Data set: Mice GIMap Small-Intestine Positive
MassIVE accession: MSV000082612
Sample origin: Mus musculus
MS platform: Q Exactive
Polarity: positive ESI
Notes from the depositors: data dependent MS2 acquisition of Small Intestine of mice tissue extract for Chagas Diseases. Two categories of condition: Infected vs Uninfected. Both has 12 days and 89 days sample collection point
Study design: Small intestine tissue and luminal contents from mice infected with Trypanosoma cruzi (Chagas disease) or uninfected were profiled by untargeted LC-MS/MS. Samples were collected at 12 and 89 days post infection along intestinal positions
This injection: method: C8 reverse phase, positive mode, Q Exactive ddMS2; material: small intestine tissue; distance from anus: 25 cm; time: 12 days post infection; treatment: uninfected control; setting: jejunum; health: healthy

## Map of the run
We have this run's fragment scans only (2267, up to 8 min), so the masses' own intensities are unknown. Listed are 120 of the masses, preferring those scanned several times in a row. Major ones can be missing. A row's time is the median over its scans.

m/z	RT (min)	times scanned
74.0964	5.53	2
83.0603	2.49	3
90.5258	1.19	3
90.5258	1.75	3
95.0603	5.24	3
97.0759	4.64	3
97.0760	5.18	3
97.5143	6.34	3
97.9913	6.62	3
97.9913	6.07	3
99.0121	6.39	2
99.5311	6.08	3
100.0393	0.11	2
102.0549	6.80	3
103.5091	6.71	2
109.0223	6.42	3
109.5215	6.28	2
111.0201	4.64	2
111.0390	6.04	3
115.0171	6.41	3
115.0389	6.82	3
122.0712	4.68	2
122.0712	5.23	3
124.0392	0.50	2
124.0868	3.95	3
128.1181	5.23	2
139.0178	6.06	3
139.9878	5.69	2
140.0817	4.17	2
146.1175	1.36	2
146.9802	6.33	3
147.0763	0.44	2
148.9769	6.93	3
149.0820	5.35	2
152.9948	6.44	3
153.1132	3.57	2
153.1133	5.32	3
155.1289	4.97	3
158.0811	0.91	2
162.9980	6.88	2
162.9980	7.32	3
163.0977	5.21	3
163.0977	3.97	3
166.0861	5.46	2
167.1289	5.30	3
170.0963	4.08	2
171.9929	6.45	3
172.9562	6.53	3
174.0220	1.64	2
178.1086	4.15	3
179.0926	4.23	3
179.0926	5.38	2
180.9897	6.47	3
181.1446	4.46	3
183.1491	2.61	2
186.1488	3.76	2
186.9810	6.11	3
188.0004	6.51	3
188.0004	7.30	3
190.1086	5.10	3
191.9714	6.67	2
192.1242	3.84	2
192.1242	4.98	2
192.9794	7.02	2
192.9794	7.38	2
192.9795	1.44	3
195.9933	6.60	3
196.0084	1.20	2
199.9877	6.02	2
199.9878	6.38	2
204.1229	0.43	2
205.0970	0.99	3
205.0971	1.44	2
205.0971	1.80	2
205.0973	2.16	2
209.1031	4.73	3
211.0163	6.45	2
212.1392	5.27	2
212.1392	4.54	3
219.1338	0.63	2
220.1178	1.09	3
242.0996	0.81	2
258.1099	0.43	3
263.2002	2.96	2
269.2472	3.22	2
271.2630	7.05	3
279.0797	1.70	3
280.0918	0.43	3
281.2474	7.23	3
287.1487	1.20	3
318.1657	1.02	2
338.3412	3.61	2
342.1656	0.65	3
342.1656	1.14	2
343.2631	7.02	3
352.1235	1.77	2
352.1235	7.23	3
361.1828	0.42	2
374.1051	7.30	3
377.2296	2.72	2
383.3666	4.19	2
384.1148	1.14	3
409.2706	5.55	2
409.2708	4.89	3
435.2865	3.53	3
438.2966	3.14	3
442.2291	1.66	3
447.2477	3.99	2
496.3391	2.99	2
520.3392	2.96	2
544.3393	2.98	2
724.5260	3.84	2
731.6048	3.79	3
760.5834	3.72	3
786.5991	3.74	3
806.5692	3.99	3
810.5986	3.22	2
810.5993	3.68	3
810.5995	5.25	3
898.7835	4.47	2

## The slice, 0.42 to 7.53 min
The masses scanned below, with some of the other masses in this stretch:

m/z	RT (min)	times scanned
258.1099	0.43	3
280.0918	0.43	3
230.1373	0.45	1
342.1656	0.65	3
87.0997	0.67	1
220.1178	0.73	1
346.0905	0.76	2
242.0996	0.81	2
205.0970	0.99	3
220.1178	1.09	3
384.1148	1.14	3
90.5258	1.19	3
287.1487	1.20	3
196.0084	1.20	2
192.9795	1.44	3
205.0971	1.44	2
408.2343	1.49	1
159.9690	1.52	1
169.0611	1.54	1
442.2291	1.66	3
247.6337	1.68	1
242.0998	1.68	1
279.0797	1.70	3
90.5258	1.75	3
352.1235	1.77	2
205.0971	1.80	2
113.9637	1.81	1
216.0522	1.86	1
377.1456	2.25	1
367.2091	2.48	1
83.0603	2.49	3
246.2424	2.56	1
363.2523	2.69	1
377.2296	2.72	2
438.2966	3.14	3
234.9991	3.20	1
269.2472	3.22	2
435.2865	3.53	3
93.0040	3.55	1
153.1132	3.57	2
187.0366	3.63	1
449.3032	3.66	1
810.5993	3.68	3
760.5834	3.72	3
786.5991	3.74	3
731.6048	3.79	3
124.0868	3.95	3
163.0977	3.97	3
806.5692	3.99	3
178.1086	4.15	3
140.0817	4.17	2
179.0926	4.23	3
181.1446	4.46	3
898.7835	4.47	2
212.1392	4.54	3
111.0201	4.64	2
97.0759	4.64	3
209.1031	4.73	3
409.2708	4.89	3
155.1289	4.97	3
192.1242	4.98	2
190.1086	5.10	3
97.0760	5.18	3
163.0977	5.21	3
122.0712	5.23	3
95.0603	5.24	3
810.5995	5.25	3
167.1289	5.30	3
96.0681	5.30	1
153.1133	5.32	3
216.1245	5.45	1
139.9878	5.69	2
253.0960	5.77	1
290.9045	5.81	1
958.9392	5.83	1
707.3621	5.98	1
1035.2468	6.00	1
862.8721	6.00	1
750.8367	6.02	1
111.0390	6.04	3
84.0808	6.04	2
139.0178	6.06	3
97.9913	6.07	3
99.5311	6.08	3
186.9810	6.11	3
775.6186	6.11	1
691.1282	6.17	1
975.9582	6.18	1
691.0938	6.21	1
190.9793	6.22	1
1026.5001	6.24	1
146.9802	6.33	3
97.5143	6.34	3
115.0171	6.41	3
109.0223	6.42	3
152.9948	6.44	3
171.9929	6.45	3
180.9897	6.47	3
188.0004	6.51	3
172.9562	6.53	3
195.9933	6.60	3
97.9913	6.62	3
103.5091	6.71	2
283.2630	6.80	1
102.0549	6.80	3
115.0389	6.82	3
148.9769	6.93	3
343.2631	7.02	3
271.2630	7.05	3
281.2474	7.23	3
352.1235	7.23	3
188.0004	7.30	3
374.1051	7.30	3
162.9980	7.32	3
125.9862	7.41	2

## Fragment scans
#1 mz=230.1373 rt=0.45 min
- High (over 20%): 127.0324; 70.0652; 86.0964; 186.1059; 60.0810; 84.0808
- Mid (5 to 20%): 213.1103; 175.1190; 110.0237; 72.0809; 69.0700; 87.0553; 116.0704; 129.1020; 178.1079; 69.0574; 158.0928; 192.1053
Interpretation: Precursor loses NH3 to 213.1103, C6H10O4 to 84.0808. Fragments with one fitting formula: 116.0704 C5H10NO2+, 86.0964 C5H12N+, 84.0808 C5H10N+, 72.0809 C4H10N+, 70.0652 C4H8N+, 69.0700 C5H9+, 60.0810 C3H10N+. Possible markers: 86.0964 (leucine or isoleucine immonium), 84.0808 (lysine or pipecolate immonium), 70.0652 (proline immonium). No formula scored well. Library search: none.

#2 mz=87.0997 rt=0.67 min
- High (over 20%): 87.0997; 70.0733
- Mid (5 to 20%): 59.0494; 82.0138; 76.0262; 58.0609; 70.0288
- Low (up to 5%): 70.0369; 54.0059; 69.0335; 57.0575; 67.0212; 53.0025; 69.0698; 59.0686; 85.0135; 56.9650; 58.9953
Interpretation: Ion formula C5H12N+; adduct and structure open. The selected precursor is its M+1 isotope peak.

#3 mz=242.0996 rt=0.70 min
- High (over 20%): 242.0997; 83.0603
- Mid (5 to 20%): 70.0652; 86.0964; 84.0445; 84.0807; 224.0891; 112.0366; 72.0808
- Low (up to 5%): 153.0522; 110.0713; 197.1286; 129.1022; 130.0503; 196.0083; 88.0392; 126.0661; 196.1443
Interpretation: Ion formula C9H17NNaO5+; adduct and structure open.
Fragment ions:
- m/z 242.0997 precursor
- m/z 224.0891 C9H15NNaO4+ loss of H2O
- m/z 153.0522 C6H10NaO3+ loss of C3H7NO2
- m/z 130.0503 C5H8NO3+
- m/z 112.0366 C3H7NNaO2+
- m/z 88.0392 C3H6NO2+
- m/z 86.0964 C5H12N+
- m/z 84.0807 C5H10N+
- m/z 84.0445 C4H6NO+
- m/z 72.0808 C4H10N+
- m/z 70.0652 C4H8N+

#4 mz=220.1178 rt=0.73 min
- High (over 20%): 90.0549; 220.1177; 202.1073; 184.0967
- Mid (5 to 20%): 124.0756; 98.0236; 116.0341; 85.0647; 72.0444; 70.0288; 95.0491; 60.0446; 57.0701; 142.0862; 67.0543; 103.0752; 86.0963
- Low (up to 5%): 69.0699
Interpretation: Neutral formula C9H17NO5 ([M+H]+); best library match pantothenic acid, SMILES CC(C)(CO)C(O)C(=O)NCCC(=O)O.
Fragment ions:
- m/z 220.1177 precursor
- m/z 202.1073 C9H16NO4+ loss of H2O
- m/z 184.0967 C9H14NO3+ loss of 2 H2O
- m/z 142.0862 C7H12NO2+ loss of C2H6O3
- m/z 124.0756 C7H10NO+
- m/z 116.0341 C4H6NO3+
- m/z 103.0752 C5H11O2+
- m/z 98.0236 C4H4NO2+
- m/z 95.0491 C6H7O+
- m/z 90.0549 C3H8NO2+
- m/z 86.0963 C5H12N+
- m/z 85.0647 C5H9O+
- m/z 72.0444 C3H6NO+
- m/z 70.0288 C3H4NO+
- m/z 69.0699 C5H9+
- m/z 67.0543 C5H7+
- m/z 57.0701 C4H9+

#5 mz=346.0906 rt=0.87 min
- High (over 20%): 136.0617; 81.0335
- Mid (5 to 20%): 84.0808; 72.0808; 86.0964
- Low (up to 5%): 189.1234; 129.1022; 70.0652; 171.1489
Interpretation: Tentatively COP(=O)(O)OCC1OC(n2cnc3c(N)ncnc32)CC1O or a related isomer (C11H16N5O6P, [M+H]+).
Possible structures for C11H16N5O6P [M+H]+ (probability):
- 14% COP(=O)(O)OCC1OC(n2cnc3c(N)ncnc32)CC1O
- 13% COC1CC(n2cnc3c(N)ncnc32)OC1COP(=O)(O)O
- 73% not listed
Fragment ions:
- m/z 189.1234 C8H17N2O3+
- m/z 136.0617 C5H6N5+
- m/z 129.1022 C6H13N2O+
- m/z 86.0964 C5H12N+
- m/z 84.0808 C5H10N+
- m/z 81.0335 C5H5O+
- m/z 72.0808 C4H10N+

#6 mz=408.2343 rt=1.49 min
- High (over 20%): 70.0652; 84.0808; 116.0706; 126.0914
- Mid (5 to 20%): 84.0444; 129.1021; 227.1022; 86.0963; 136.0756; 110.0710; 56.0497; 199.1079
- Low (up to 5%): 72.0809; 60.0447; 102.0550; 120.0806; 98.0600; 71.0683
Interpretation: Fragments with one fitting formula: 136.0756 C8H10NO+, 129.1021 C6H13N2O+, 126.0914 C7H12NO+, 116.0706 C5H10NO2+, 110.0710 C5H8N3+, 86.0963 C5H12N+, 84.0808 C5H10N+, 84.0444 C4H6NO+, 70.0652 C4H8N+, 56.0497 C3H6N+. Possible markers: 84.0808 (lysine or pipecolate immonium), 70.0652 (proline immonium). No formula scored well. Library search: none.

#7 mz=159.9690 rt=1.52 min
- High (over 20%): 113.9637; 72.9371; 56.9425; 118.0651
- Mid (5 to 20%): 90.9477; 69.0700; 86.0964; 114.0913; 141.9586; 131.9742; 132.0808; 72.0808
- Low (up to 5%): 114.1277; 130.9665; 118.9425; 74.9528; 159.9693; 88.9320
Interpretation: Reads as inorganic or metal-containing ion.

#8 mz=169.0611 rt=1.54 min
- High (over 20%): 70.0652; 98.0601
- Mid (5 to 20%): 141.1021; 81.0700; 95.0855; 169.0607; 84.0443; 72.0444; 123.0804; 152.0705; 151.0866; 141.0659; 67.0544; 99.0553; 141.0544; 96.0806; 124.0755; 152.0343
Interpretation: Ion formula probably C7H9N2O3+.
Fragment ions:
- m/z 169.0607 precursor
- m/z 152.0343 C7H6NO3+ loss of NH3
- m/z 141.0659 C6H9N2O2+ loss of CO
- m/z 99.0553 C4H7N2O+ loss of C3H2O2
- m/z 98.0601 C5H8NO+ loss of C2HNO2
- m/z 84.0443 C4H6NO+ loss of C3H3NO2
- m/z 81.0700 C6H9+ loss of CN2O3
- m/z 72.0444 C3H6NO+ loss of C4H3NO2
- m/z 70.0652 C4H8N+ loss of C3HNO3
- m/z 67.0544 C5H7+

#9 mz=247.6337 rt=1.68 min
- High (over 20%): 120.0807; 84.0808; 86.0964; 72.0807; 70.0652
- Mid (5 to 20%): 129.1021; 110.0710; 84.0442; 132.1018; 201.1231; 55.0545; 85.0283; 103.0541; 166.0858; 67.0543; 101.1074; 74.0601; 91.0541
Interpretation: No formula scored well. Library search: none.

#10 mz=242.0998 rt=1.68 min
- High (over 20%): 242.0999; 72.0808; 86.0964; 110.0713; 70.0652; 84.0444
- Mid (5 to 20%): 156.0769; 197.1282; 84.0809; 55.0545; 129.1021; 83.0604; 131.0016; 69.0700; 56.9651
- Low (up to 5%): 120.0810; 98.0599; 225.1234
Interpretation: Tentatively pantothenic acid, CC(C)(CO)C(O)C(=O)NCCC(=O)O (C9H17NO5, [M+Na]+).
Possible structures for C9H17NO5 [M+Na]+ (probability):
- 64% pantothenic acid, CC(C)(CO)C(O)C(=O)NCCC(=O)O
- 36% not listed
Fragment ions:
- m/z 242.0999 precursor
- m/z 120.0810 C8H10N+
- m/z 98.0599 C5H8NO+
- m/z 86.0964 C5H12N+
- m/z 84.0809 C5H10N+
- m/z 84.0444 C4H6NO+
- m/z 72.0808 C4H10N+
- m/z 70.0652 C4H8N+
- m/z 69.0700 C5H9+
- m/z 55.0545 C4H7+

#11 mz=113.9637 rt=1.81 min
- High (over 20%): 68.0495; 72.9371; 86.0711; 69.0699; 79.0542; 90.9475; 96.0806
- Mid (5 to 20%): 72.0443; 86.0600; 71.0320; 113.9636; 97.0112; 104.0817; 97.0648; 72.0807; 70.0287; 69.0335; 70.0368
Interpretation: Probably not a sample metabolite as such: iron adduct ion, FeC2H4NO+.

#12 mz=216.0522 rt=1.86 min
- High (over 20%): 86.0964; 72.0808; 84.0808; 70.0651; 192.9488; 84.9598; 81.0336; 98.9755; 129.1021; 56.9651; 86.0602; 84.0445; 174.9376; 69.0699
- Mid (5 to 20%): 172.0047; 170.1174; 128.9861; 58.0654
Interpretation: Fragments with one fitting formula: 86.0602 C4H8NO+, 84.0808 C5H10N+, 84.0445 C4H6NO+, 81.0336 C5H5O+, 72.0808 C4H10N+, 70.0651 C4H8N+, 69.0699 C5H9+, 58.0654 C3H8N+. Possible markers: 84.0808 (lysine or pipecolate immonium), 84.0445 (glutamate or glutamine fragment), 70.0651 (proline immonium). No formula scored well. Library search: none.

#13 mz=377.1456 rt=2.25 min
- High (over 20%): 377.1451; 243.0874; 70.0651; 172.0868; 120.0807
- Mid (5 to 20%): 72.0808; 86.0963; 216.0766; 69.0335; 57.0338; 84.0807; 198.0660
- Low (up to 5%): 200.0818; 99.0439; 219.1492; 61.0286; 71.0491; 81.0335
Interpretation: Likely Riboflavin, Cc1cc2nc3c(=O)[nH]c(=O)nc-3n(CC(O)C(O)C(O)CO)c2cc1C (C17H20N4O6, [M+H]+).
Possible structures for C17H20N4O6 [M+H]+ (probability):
- 89% Riboflavin, Cc1cc2nc3c(=O)[nH]c(=O)nc-3n(CC(O)C(O)C(O)CO)c2cc1C
- 11% not listed
Fragment ions:
- m/z 377.1451 precursor
- m/z 243.0874 C12H11N4O2+
- m/z 219.1492 C13H19N2O+
- m/z 216.0766 C11H10N3O2+
- m/z 200.0818 C11H10N3O+
- m/z 198.0660 C11H8N3O+
- m/z 172.0868 C10H10N3+
- m/z 120.0807 C8H10N+
- m/z 99.0439 C5H7O2+
- m/z 86.0963 C5H12N+
- m/z 84.0807 C5H10N+
- m/z 81.0335 C5H5O+
- m/z 72.0808 C4H10N+
- m/z 71.0491 C4H7O+
- m/z 70.0651 C4H8N+
- m/z 69.0335 C4H5O+
- m/z 61.0286 C2H5O2+
- m/z 57.0338 C3H5O+

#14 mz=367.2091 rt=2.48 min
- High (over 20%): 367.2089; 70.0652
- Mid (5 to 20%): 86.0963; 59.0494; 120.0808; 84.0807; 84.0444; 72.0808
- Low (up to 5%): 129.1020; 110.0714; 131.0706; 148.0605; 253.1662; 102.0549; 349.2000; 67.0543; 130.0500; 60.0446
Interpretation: Fragments with one fitting formula: 148.0605 C5H10NO4+, 131.0706 C6H11O3+, 130.0500 C5H8NO3+, 129.1020 C6H13N2O+, 120.0808 C8H10N+, 110.0714 C5H8N3+, 102.0549 C4H8NO2+, 86.0963 C5H12N+, 84.0807 C5H10N+, 84.0444 C4H6NO+, 72.0808 C4H10N+, 70.0652 C4H8N+, 67.0543 C5H7+, 60.0446 C2H6NO+, 59.0494 C3H7O+. Possible markers: 120.0808 (phenylalanine immonium), 86.0963 (leucine or isoleucine immonium), 84.0807 (lysine or pipecolate immonium). Formula candidates: C16H27N6O4+, score 0.10. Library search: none.

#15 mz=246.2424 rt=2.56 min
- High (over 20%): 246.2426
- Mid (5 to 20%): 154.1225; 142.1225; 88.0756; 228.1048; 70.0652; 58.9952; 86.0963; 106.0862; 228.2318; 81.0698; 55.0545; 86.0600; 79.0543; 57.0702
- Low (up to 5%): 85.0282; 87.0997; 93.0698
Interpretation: Ion formula C14H32NO2+; adduct and structure open.
Fragment ions:
- m/z 246.2426 precursor
- m/z 228.2318 C14H30NO+ loss of H2O
- m/z 93.0698 C7H9+
- m/z 81.0698 C6H9+
- m/z 79.0543 C6H7+
- m/z 57.0702 C4H9+
- m/z 55.0545 C4H7+

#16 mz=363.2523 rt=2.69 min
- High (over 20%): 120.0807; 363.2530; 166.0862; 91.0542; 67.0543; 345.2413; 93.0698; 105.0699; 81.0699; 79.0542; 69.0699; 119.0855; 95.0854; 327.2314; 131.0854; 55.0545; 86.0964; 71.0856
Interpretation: Precursor loses H2O to 345.2413, 2 H2O to 327.2314. Fragments with one fitting formula: 131.0854 C10H11+, 120.0807 C8H10N+, 119.0855 C9H11+, 105.0699 C8H9+, 95.0854 C7H11+, 93.0698 C7H9+, 91.0542 C7H7+, 86.0964 C5H12N+, 81.0699 C6H9+, 79.0542 C6H7+, 71.0856 C5H11+, 69.0699 C5H9+, 67.0543 C5H7+, 55.0545 C4H7+. Possible markers: 120.0807 (phenylalanine immonium), 91.0542 (benzyl or tropylium), 86.0964 (leucine or isoleucine immonium). No formula scored well. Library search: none.

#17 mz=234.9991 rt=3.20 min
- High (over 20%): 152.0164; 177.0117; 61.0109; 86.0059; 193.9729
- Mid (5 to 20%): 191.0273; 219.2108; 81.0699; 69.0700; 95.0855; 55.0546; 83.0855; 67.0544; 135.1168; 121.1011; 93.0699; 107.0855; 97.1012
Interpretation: Ion C10H7N2OS2+, likely [M+H]+ of C10H6N2OS2; structure open.

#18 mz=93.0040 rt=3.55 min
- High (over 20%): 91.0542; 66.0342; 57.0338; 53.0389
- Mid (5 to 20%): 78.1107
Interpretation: No formula scored well. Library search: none.

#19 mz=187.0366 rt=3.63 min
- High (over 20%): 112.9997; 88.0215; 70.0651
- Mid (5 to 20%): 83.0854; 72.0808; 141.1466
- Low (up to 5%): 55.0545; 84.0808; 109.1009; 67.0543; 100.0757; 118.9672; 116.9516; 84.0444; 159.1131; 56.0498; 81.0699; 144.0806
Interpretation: Fragments with one fitting formula: 70.0651 C4H8N+. Possible markers: 70.0651 (proline immonium). No formula scored well. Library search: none.

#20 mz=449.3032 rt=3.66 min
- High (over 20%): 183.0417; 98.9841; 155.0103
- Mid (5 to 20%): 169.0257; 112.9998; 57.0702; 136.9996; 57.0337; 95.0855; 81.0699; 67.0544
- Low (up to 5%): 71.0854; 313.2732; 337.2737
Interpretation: Ion formula probably C23H46O6P+.
Fragment ions:
- m/z 183.0417 C5H12O5P+
- m/z 169.0257 C4H10O5P+
- m/z 155.0103 C3H8O5P+
- m/z 136.9996 C3H6O4P+
- m/z 112.9998 CH6O4P+
- m/z 98.9841 H4O4P+
- m/z 95.0855 C7H11+
- m/z 81.0699 C6H9+
- m/z 67.0544 C5H7+
- m/z 57.0702 C4H9+
- m/z 57.0337 C3H5O+

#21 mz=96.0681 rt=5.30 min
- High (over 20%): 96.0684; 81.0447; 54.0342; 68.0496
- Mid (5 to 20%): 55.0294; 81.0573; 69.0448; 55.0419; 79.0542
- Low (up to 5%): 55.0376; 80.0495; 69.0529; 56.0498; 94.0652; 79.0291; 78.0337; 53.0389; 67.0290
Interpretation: Fragments with one fitting formula: 81.0447 C4H5N2+, 80.0495 C5H6N+, 69.0448 C3H5N2+, 68.0496 C4H6N+, 56.0498 C3H6N+, 55.0294 C2H3N2+, 54.0342 C3H4N+, 53.0389 C4H5+. No formula scored well. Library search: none.

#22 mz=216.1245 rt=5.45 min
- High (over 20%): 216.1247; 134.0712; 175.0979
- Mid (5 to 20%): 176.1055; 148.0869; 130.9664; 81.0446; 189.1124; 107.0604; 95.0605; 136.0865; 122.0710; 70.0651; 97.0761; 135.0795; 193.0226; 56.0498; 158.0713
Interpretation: Ion formula probably C11H14N5+.
Fragment ions:
- m/z 216.1247 precursor
- m/z 189.1124 C10H13N4+ loss of HCN
- m/z 176.1055 C9H12N4+•
- m/z 175.0979 C9H11N4+ loss of C2H3N
- m/z 158.0713 C9H8N3+ loss of C2H6N2
- m/z 148.0869 C8H10N3+ loss of C3H4N2
- m/z 136.0865 C7H10N3+ loss of C4H4N2
- m/z 135.0795 C7H9N3+•
- m/z 134.0712 C7H8N3+ loss of C4H6N2
- m/z 122.0710 C6H8N3+ loss of C5H6N2
- m/z 107.0604 C6H7N2+
- m/z 97.0761 C5H9N2+
- m/z 95.0605 C5H7N2+
- m/z 81.0446 C4H5N2+
- m/z 70.0651 C4H8N+
- m/z 56.0498 C3H6N+

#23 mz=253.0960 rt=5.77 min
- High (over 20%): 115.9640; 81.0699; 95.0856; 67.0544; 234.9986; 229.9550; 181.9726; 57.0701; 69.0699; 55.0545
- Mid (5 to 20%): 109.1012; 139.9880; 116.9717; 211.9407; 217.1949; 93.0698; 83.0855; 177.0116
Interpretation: Fragments with one fitting formula: 95.0856 C7H11+, 93.0698 C7H9+, 83.0855 C6H11+, 81.0699 C6H9+, 69.0699 C5H9+, 67.0544 C5H7+, 57.0701 C4H9+, 55.0545 C4H7+. No formula scored well. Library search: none.

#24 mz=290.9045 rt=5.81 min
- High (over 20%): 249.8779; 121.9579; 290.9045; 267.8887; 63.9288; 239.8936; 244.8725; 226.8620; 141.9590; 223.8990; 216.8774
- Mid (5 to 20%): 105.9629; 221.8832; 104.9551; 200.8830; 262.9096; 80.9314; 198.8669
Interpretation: Reads as inorganic or metal-containing ion.

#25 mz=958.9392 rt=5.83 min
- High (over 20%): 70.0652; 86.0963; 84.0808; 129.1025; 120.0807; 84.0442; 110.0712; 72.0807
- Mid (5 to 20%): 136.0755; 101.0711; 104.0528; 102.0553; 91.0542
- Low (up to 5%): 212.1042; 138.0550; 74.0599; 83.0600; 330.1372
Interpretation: Fragments with one fitting formula: 136.0755 C8H10NO+, 129.1025 C6H13N2O+, 120.0807 C8H10N+, 110.0712 C5H8N3+, 102.0553 C4H8NO2+, 101.0711 C4H9N2O+, 91.0542 C7H7+, 86.0963 C5H12N+, 84.0808 C5H10N+, 84.0442 C4H6NO+, 72.0807 C4H10N+, 70.0652 C4H8N+. Possible markers: 136.0755 (tyrosine immonium), 120.0807 (phenylalanine immonium), 110.0712 (histidine immonium). No formula scored well. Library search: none.

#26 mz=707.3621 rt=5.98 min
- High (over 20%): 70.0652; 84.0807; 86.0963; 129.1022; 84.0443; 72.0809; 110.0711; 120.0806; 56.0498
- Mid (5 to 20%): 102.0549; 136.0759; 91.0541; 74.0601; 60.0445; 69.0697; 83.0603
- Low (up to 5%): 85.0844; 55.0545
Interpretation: Fragments with one fitting formula: 136.0759 C8H10NO+, 129.1022 C6H13N2O+, 120.0806 C8H10N+, 110.0711 C5H8N3+, 102.0549 C4H8NO2+, 91.0541 C7H7+, 86.0963 C5H12N+, 84.0807 C5H10N+, 84.0443 C4H6NO+, 83.0603 C4H7N2+, 74.0601 C3H8NO+, 72.0809 C4H10N+, 70.0652 C4H8N+, 69.0697 C5H9+, 60.0445 C2H6NO+, 56.0498 C3H6N+. Possible markers: 136.0759 (tyrosine immonium), 120.0806 (phenylalanine immonium), 110.0711 (histidine immonium). No formula scored well. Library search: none.

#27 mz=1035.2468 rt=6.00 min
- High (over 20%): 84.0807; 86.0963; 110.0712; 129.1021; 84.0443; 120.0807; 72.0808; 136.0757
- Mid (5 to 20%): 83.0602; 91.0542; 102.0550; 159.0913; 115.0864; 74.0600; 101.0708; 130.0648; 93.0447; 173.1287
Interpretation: Fragments with one fitting formula: 173.1287 C8H17N2O2+, 159.0913 C10H11N2+, 136.0757 C8H10NO+, 130.0648 C9H8N+, 129.1021 C6H13N2O+, 120.0807 C8H10N+, 115.0864 C5H11N2O+, 110.0712 C5H8N3+, 102.0550 C4H8NO2+, 101.0708 C4H9N2O+, 93.0447 C5H5N2+, 91.0542 C7H7+, 86.0963 C5H12N+, 84.0807 C5H10N+, 84.0443 C4H6NO+, 83.0602 C4H7N2+, 74.0600 C3H8NO+, 72.0808 C4H10N+. Possible markers: 136.0757 (tyrosine immonium), 120.0807 (phenylalanine immonium), 110.0712 (histidine immonium). No formula scored well. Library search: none.

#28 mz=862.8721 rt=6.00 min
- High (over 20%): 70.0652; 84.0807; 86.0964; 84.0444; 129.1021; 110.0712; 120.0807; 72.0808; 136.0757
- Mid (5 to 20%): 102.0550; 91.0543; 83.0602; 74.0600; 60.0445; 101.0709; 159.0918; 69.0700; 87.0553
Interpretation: Fragments with one fitting formula: 159.0918 C10H11N2+, 136.0757 C8H10NO+, 129.1021 C6H13N2O+, 120.0807 C8H10N+, 110.0712 C5H8N3+, 102.0550 C4H8NO2+, 101.0709 C4H9N2O+, 91.0543 C7H7+, 87.0553 C3H7N2O+, 86.0964 C5H12N+, 84.0807 C5H10N+, 84.0444 C4H6NO+, 83.0602 C4H7N2+, 74.0600 C3H8NO+, 72.0808 C4H10N+, 70.0652 C4H8N+, 69.0700 C5H9+, 60.0445 C2H6NO+. Possible markers: 136.0757 (tyrosine immonium), 120.0807 (phenylalanine immonium), 110.0712 (histidine immonium). No formula scored well. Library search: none.

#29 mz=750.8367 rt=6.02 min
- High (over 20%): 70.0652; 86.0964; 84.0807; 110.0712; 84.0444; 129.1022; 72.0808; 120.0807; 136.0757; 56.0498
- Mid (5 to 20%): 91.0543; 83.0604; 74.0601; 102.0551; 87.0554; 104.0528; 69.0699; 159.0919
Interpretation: Fragments with one fitting formula: 159.0919 C10H11N2+, 136.0757 C8H10NO+, 129.1022 C6H13N2O+, 120.0807 C8H10N+, 110.0712 C5H8N3+, 102.0551 C4H8NO2+, 91.0543 C7H7+, 87.0554 C3H7N2O+, 86.0964 C5H12N+, 84.0807 C5H10N+, 84.0444 C4H6NO+, 83.0604 C4H7N2+, 74.0601 C3H8NO+, 72.0808 C4H10N+, 70.0652 C4H8N+, 69.0699 C5H9+, 56.0498 C3H6N+. Possible markers: 136.0757 (tyrosine immonium), 120.0807 (phenylalanine immonium), 110.0712 (histidine immonium). No formula scored well. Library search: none.

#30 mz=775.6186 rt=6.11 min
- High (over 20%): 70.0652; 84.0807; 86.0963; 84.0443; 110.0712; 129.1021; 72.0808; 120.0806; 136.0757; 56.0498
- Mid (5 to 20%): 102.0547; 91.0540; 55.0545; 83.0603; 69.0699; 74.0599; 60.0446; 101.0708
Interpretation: Fragments with one fitting formula: 136.0757 C8H10NO+, 129.1021 C6H13N2O+, 120.0806 C8H10N+, 110.0712 C5H8N3+, 102.0547 C4H8NO2+, 101.0708 C4H9N2O+, 91.0540 C7H7+, 86.0963 C5H12N+, 84.0807 C5H10N+, 84.0443 C4H6NO+, 83.0603 C4H7N2+, 74.0599 C3H8NO+, 72.0808 C4H10N+, 70.0652 C4H8N+, 69.0699 C5H9+, 60.0446 C2H6NO+, 56.0498 C3H6N+, 55.0545 C4H7+. Possible markers: 136.0757 (tyrosine immonium), 120.0806 (phenylalanine immonium), 110.0712 (histidine immonium). No formula scored well. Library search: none.

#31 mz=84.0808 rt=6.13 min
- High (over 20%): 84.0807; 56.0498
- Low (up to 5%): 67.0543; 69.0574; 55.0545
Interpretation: Ion formula C5H10N+; adduct and structure open. This scan alone may not settle the call.
Fragment ions:
- m/z 84.0807 precursor
- m/z 56.0498 C3H6N+ loss of C2H4

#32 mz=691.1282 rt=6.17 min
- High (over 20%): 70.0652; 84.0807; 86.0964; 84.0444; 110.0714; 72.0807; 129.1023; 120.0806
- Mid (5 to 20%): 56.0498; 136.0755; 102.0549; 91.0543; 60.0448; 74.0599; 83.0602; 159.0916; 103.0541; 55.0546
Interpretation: Fragments with one fitting formula: 159.0916 C10H11N2+, 136.0755 C8H10NO+, 129.1023 C6H13N2O+, 120.0806 C8H10N+, 110.0714 C5H8N3+, 103.0541 C8H7+, 102.0549 C4H8NO2+, 91.0543 C7H7+, 86.0964 C5H12N+, 84.0807 C5H10N+, 84.0444 C4H6NO+, 83.0602 C4H7N2+, 74.0599 C3H8NO+, 72.0807 C4H10N+, 70.0652 C4H8N+, 60.0448 C2H6NO+, 56.0498 C3H6N+, 55.0546 C4H7+. Possible markers: 136.0755 (tyrosine immonium), 120.0806 (phenylalanine immonium), 110.0714 (histidine immonium). No formula scored well. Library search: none.

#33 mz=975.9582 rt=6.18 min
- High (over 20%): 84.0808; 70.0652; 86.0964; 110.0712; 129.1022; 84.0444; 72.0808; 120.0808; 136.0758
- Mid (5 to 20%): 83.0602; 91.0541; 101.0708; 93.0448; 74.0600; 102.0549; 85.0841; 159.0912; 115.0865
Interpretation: Fragments with one fitting formula: 159.0912 C10H11N2+, 136.0758 C8H10NO+, 129.1022 C6H13N2O+, 120.0808 C8H10N+, 115.0865 C5H11N2O+, 110.0712 C5H8N3+, 102.0549 C4H8NO2+, 101.0708 C4H9N2O+, 93.0448 C5H5N2+, 91.0541 C7H7+, 86.0964 C5H12N+, 84.0808 C5H10N+, 84.0444 C4H6NO+, 83.0602 C4H7N2+, 74.0600 C3H8NO+, 72.0808 C4H10N+, 70.0652 C4H8N+. Possible markers: 136.0758 (tyrosine immonium), 120.0808 (phenylalanine immonium), 110.0712 (histidine immonium). No formula scored well. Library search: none.

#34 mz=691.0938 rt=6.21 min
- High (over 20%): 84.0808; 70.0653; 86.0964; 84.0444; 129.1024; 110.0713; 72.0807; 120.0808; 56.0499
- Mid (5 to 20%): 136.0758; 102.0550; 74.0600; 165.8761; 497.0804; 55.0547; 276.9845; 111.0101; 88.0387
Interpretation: Fragments with one fitting formula: 136.0758 C8H10NO+, 129.1024 C6H13N2O+, 120.0808 C8H10N+, 110.0713 C5H8N3+, 102.0550 C4H8NO2+, 88.0387 C3H6NO2+, 86.0964 C5H12N+, 84.0808 C5H10N+, 84.0444 C4H6NO+, 74.0600 C3H8NO+, 72.0807 C4H10N+, 70.0653 C4H8N+, 56.0499 C3H6N+, 55.0547 C4H7+. Possible markers: 120.0808 (phenylalanine immonium), 110.0713 (histidine immonium), 86.0964 (leucine or isoleucine immonium). No formula scored well. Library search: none.

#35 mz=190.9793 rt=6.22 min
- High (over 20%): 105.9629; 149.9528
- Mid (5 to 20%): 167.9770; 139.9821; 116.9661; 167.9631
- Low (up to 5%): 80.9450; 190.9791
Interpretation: Reads as inorganic or metal-containing ion.

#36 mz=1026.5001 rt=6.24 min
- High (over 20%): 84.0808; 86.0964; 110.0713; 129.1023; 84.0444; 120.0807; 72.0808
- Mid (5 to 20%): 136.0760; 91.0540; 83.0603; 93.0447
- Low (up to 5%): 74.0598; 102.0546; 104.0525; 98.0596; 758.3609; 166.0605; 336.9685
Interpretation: Fragments with one fitting formula: 136.0760 C8H10NO+, 129.1023 C6H13N2O+, 120.0807 C8H10N+, 110.0713 C5H8N3+, 93.0447 C5H5N2+, 91.0540 C7H7+, 86.0964 C5H12N+, 84.0808 C5H10N+, 84.0444 C4H6NO+, 83.0603 C4H7N2+, 72.0808 C4H10N+. Possible markers: 120.0807 (phenylalanine immonium), 110.0713 (histidine immonium), 86.0964 (leucine or isoleucine immonium). No formula scored well. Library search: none.

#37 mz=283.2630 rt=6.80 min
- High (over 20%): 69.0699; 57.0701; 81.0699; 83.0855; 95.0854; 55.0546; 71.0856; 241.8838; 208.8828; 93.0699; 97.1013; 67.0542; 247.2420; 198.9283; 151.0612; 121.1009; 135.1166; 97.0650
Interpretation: Precursor loses 2 H2O to 247.2420. Fragments with one fitting formula: 97.1013 C7H13+, 97.0650 C6H9O+, 95.0854 C7H11+, 83.0855 C6H11+, 81.0699 C6H9+, 71.0856 C5H11+, 69.0699 C5H9+, 67.0542 C5H7+, 57.0701 C4H9+, 55.0546 C4H7+. No formula scored well. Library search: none.

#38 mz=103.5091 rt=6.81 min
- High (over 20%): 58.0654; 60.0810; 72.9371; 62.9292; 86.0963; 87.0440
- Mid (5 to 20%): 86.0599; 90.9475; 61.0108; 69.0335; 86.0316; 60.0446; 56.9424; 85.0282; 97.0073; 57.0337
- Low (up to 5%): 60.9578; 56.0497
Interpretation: No formula scored well. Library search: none.

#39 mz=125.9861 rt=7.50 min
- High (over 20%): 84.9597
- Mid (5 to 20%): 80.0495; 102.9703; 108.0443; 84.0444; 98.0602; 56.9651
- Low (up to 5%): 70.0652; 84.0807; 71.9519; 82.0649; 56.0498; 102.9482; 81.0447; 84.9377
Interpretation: Probably not a sample metabolite as such: calcium adduct ion, CaC3H4NO2+.

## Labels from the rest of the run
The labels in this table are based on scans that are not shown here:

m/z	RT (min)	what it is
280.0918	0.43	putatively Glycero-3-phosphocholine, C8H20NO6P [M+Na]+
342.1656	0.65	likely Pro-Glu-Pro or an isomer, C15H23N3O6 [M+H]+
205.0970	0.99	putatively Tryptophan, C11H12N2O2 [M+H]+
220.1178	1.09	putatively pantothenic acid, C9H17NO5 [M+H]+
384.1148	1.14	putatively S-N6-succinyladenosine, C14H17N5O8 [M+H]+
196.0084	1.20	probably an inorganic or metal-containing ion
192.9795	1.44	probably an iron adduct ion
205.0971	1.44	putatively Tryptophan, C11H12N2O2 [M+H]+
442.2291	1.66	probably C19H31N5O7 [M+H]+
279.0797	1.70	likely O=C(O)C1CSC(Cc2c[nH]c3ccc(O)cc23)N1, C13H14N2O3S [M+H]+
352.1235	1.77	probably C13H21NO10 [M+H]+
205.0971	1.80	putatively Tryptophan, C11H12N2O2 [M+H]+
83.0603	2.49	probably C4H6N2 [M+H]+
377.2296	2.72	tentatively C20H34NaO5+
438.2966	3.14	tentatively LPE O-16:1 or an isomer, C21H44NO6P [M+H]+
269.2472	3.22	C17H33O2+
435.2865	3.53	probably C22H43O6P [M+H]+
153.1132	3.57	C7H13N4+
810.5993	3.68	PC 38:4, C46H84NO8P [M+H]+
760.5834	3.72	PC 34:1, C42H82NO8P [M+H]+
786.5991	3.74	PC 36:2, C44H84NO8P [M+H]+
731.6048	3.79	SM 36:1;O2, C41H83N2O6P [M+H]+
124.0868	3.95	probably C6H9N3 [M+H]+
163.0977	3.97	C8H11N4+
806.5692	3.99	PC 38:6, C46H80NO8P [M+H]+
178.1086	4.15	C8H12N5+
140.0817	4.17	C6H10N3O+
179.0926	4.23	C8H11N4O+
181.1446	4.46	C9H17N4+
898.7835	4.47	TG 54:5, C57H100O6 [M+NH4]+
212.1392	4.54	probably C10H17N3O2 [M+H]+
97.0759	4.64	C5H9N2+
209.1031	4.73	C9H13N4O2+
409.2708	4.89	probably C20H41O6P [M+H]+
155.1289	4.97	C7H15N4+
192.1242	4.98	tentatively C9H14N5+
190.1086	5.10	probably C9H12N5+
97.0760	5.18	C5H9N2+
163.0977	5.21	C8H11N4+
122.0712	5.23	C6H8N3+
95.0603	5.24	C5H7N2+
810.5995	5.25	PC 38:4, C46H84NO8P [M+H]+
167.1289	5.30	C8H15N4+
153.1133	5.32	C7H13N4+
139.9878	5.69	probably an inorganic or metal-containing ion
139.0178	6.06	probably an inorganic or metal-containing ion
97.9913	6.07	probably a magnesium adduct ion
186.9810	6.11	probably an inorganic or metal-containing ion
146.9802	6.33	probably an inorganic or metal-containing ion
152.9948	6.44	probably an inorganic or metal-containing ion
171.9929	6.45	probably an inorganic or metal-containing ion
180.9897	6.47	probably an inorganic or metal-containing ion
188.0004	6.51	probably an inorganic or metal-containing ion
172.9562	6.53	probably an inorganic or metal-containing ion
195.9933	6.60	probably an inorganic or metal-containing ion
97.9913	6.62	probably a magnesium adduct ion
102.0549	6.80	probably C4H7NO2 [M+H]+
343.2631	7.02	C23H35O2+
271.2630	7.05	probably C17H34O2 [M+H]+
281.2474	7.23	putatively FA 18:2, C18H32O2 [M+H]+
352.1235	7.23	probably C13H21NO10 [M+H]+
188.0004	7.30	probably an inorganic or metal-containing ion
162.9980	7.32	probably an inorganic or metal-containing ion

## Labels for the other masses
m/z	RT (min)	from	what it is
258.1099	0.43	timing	probably [M+H]+ of the molecule that gives 280.0918 (putatively Glycero-3-phosphocholine)
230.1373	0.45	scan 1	unlabelled
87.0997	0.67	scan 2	perhaps an isotope peak of C5H12N+
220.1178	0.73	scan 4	putatively pantothenic acid, C9H17NO5 [M+H]+
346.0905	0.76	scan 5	tentatively COP(=O)(O)OCC1OC(n2cnc3c(N)ncnc32)CC1O or an isomer, C11H16N5O6P [M+H]+
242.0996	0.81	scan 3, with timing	probably [M+Na]+ of the molecule that gives 220.1178 (putatively pantothenic acid)
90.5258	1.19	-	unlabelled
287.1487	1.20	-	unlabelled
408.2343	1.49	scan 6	unlabelled
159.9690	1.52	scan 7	probably an inorganic or metal-containing ion
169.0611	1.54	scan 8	tentatively C7H9N2O3+
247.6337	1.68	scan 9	unlabelled
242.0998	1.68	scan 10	tentatively pantothenic acid, C9H17NO5 [M+Na]+
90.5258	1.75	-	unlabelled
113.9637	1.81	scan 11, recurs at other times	probably an iron adduct ion (perhaps background, or a peak's tail)
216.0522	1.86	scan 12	unlabelled
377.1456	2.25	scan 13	likely Riboflavin, C17H20N4O6 [M+H]+
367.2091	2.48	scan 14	unlabelled
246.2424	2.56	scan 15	C14H32NO2+
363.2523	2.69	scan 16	unlabelled
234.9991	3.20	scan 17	probably C10H6N2OS2 [M+H]+
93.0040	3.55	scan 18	unlabelled
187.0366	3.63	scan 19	unlabelled
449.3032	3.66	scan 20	tentatively C23H46O6P+
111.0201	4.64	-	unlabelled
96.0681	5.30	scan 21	unlabelled
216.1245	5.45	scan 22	tentatively C11H14N5+
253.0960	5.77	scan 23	unlabelled
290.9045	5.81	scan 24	probably an inorganic or metal-containing ion
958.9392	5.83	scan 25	unlabelled
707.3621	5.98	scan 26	unlabelled
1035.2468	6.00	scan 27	unlabelled
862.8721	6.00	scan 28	unlabelled
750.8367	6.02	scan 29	unlabelled
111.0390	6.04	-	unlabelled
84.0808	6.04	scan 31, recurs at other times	probably C5H10N+ (perhaps background, or a peak's tail)
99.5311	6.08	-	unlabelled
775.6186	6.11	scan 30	unlabelled
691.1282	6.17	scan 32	unlabelled
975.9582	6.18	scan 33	unlabelled
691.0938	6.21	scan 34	unlabelled
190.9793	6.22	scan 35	probably an inorganic or metal-containing ion
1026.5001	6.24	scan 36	unlabelled
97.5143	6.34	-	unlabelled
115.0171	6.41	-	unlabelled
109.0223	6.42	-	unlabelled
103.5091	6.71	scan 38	unlabelled
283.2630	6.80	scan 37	unlabelled
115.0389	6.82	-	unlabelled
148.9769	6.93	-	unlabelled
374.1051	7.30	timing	probably [M+Na]+ of the molecule that gives 352.1235 (C13H21NO10)
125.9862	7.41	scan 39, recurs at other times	probably a calcium adduct ion (perhaps background, or a peak's tail)

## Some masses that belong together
- At 0.43 min, 2 masses probably come from one molecule, putatively Glycero-3-phosphocholine (C8H20NO6P): 280.0918 [M+Na]+ and 258.1099 [M+H]+.
- At 0.73 min, 2 masses probably come from one molecule, putatively pantothenic acid (C9H17NO5): 220.1178 [M+H]+ and 242.0996 [M+Na]+.
- At 7.23 min, 2 masses probably come from one molecule, C13H21NO10: 352.1235 [M+H]+ and 374.1051 [M+Na]+.